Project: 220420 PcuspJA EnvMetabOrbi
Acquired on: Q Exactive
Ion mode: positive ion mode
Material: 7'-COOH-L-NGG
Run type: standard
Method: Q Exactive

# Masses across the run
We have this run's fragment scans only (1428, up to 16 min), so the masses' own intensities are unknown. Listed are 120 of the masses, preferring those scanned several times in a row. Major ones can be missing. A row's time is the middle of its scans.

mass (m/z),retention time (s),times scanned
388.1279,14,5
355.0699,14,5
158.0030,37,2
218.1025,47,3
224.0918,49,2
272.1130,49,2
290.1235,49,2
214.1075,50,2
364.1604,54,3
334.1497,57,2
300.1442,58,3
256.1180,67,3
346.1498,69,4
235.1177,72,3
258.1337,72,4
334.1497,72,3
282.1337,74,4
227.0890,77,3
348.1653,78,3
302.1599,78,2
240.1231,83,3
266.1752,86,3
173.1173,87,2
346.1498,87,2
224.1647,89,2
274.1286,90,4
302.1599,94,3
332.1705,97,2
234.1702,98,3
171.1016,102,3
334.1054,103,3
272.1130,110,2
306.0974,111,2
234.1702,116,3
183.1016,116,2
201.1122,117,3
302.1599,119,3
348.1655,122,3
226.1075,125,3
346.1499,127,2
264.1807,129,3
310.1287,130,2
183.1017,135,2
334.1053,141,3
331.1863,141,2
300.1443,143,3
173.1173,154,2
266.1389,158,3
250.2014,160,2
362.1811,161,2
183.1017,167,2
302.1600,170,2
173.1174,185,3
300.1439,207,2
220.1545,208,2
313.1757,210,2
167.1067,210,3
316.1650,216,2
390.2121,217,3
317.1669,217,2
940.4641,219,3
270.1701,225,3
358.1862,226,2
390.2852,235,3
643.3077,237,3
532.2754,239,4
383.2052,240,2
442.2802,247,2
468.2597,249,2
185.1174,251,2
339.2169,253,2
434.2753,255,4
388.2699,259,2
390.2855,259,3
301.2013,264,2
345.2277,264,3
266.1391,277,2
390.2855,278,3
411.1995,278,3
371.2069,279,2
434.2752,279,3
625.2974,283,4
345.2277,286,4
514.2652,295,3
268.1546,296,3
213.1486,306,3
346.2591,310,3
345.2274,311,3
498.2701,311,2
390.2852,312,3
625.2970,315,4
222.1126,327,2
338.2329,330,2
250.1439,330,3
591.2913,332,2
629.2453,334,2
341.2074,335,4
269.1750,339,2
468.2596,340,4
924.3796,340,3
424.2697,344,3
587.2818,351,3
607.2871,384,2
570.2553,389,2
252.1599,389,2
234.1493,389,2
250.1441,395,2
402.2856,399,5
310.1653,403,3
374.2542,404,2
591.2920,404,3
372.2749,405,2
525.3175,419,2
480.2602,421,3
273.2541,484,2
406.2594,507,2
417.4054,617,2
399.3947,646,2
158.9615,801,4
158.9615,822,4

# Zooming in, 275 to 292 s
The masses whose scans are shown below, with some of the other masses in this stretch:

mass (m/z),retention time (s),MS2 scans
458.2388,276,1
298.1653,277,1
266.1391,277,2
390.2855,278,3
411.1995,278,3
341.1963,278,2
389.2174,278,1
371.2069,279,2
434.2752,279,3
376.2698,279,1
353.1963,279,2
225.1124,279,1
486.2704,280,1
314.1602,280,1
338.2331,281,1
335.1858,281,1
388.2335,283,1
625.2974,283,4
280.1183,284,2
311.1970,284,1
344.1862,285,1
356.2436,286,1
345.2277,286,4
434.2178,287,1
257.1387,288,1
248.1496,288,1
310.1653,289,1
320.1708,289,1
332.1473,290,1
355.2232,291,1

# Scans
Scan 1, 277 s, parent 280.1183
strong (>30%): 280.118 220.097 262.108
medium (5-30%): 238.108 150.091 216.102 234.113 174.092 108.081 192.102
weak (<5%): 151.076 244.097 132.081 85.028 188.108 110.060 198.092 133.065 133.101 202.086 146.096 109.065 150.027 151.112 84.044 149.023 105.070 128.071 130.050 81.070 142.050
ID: Assigned product ions: 262.108 C14H16NO4+, 238.108 C12H16NO4+, 220.097 C12H14NO3+, 150.091 C9H12NO+. Ion formula C14H18NO5+; adduct and structure open. (p = 0.98)

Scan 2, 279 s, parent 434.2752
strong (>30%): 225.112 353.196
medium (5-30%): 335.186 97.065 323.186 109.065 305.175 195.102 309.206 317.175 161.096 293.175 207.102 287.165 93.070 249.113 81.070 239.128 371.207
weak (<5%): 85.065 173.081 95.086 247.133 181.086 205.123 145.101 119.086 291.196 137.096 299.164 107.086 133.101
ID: Peaks explained: 353.196 C19H29O6+, 335.186 C19H27O5+, 225.112 C12H17O4+. Ion C21H40NO8+, likely [M+NH4]+ of C21H36O8; structure open. (p = 0.94)

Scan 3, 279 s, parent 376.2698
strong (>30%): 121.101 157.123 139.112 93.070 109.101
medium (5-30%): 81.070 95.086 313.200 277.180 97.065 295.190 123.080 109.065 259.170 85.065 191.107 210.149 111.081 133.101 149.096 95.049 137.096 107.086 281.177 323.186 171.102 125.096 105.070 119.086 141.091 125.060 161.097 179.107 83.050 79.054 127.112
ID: Assigned ions: 157.123 C9H17O2+, 139.112 C9H15O+, 109.101 C8H13+, 95.086 C7H11+, 93.070 C7H9+, 81.070 C6H9+. Ion formula probably C19H38NO6+. (p = 0.56)

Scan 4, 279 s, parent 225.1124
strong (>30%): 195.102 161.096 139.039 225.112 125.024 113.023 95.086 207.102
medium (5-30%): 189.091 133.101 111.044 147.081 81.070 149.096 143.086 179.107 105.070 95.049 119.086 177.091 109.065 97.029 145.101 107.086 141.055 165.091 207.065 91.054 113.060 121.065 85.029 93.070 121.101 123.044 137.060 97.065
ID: Fragment formulas: 195.102 C11H15O3+, 161.096 C11H13O+, 139.039 C7H7O3+. Ion formula C12H17O4+; adduct and structure open. (p = 0.99)

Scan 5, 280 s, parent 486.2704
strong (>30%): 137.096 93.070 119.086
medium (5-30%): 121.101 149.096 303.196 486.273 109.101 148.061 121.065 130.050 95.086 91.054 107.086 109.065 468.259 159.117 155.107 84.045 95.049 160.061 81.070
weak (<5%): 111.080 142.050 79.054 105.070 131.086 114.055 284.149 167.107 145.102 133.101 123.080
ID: Fragment formulas: 149.096 C10H13O+, 119.086 C9H11+, 93.070 C7H9+. Ion formula probably C24H40NO9+. (p = 0.90)

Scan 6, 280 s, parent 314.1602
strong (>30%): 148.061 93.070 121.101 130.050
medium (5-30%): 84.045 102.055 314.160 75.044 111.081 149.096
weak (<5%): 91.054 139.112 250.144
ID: Peaks explained: 148.061 C5H10NO4+, 130.050 C5H8NO3+, 93.070 C7H9+. Level 2: C15H23NO6 | [M+H]+ | CC(=CCNC(CCC(=O)O)C(=O)O)CCC=C(C)C(=O)O

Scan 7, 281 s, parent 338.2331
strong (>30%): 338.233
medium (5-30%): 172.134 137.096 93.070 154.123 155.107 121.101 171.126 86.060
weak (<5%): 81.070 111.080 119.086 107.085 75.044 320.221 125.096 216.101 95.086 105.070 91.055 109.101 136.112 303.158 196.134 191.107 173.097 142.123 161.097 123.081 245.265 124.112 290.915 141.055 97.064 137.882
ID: Peaks explained: 172.134 C9H18NO2+, 93.070 C7H9+. Ion formula C19H32NO4+; adduct and structure open. (p = 0.99)

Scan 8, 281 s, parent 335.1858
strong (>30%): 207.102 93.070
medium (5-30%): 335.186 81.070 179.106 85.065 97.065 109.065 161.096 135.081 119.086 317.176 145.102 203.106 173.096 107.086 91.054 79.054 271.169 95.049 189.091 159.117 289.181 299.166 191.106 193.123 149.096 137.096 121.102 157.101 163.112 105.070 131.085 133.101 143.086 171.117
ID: Fragments: 207.102 C12H15O3+, 93.070 C7H9+, 81.070 C6H9+. Ion formula C19H27O5+; adduct and structure open. (p = 0.98)

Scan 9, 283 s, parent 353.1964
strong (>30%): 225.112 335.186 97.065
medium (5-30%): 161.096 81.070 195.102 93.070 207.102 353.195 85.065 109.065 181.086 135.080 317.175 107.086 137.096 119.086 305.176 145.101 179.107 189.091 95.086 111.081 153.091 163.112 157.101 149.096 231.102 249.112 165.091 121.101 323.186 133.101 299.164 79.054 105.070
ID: Assigned product ions: 335.186 C19H27O5+, 225.112 C12H17O4+. Ion formula C19H29O6+; adduct and structure open. (p = 0.99)

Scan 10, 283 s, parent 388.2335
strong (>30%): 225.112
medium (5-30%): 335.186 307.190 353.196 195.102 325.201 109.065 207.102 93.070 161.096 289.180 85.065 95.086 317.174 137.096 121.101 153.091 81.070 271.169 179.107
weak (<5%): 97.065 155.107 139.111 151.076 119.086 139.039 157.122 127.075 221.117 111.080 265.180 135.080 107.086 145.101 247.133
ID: Losses from the precursor: H2O + NH3 to 353.196. Fragments: 353.196 C19H29O6+, 335.186 C19H27O5+, 307.190 C18H27O4+, 225.112 C12H17O4+. Ion formula probably C19H34NO7+. (p = 0.87)

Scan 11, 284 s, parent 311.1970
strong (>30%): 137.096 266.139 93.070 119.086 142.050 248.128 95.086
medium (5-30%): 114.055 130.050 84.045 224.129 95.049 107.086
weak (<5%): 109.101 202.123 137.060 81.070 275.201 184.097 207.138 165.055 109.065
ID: Losses from the precursor: C2H7N to 266.139. Fragment formulas: 266.139 C14H20NO4+, 93.070 C7H9+. Ion formula probably C16H27N2O4+. (p = 0.58)

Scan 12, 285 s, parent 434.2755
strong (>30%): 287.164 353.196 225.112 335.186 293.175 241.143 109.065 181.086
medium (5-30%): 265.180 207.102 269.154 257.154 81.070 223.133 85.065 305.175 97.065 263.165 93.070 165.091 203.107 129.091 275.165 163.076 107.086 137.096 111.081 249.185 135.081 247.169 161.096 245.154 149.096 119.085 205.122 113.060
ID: Assigned product ions: 353.196 C19H29O6+, 287.164 C18H23O3+. Ion C21H40NO8+, likely [M+NH4]+ of C21H36O8; structure open. (p = 0.92)

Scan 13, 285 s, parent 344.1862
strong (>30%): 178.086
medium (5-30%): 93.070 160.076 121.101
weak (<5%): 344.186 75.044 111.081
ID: Fragments: 178.086 C10H12NO2+, 160.076 C10H10NO+, 93.070 C7H9+. Ion formula C20H26NO4+; adduct and structure open. (p = 0.98)

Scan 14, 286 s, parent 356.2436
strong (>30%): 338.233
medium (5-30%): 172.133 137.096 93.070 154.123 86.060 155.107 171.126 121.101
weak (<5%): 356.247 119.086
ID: Peaks explained: 338.233 C19H32NO4+, 172.133 C9H18NO2+, 93.070 C7H9+. Ion formula C19H34NO5+; adduct and structure open. (p = 0.99)

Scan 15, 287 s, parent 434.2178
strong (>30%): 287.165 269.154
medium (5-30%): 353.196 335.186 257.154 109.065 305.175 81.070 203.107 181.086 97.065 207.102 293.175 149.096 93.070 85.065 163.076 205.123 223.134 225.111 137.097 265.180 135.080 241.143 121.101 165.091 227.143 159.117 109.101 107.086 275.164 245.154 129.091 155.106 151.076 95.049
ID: Losses from the precursor: C5H7NO3 to 305.175. Candidate ion formulas, none certain: C23H32NO7+ 0.86. Assuming C23H32NO7+: peaks explained: 353.196 C19H29O6+, 335.186 C19H27O5+, 287.165 C18H23O3+, 269.154 C18H21O2+, 257.154 C17H21O2+, 109.065 C7H9O+. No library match.

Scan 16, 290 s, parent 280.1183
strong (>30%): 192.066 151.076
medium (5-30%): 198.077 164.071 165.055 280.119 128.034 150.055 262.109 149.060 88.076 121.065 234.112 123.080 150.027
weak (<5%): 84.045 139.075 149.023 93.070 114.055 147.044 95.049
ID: Assigned ions: 198.077 C9H12NO4+, 192.066 C10H10NO3+, 151.076 C9H11O2+. Ion formula C14H18NO5+; adduct and structure open. (p = 0.97)

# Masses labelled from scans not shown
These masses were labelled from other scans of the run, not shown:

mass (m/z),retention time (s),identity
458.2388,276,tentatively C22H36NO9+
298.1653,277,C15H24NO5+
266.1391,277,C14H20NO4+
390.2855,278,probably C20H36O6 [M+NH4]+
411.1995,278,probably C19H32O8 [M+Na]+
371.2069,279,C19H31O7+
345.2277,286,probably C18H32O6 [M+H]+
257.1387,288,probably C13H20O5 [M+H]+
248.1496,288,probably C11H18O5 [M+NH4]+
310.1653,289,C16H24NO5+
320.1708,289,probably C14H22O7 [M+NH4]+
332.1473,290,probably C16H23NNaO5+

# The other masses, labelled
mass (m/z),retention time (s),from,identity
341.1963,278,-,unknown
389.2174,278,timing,probably [M+H]+ of the molecule that gives 411.1995 (C19H32O8)
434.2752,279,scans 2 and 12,probably C21H36O8 [M+NH4]+
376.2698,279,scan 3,tentatively C19H38NO6+
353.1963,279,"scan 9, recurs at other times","C19H29O6+ (perhaps background, or a peak's tail)"
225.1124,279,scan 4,C12H17O4+
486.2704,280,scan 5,tentatively C24H40NO9+
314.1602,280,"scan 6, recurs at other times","putatively CC(=CCNC(CCC(=O)O)C(=O)O)CCC=C(C)C(=O)O, C15H23NO6 [M+H]+ (perhaps background, or a peak's tail)"
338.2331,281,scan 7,C19H32NO4+
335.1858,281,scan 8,C19H27O5+
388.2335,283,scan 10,tentatively C19H34NO7+
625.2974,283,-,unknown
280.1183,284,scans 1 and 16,C14H18NO5+
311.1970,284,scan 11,tentatively C16H27N2O4+
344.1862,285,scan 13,C20H26NO4+
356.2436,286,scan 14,C19H34NO5+
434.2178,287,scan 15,unknown
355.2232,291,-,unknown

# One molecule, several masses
- At 278 s, 2 masses probably come from one molecule, C19H32O8: 411.1995 [M+Na]+ and 389.2174 [M+H]+.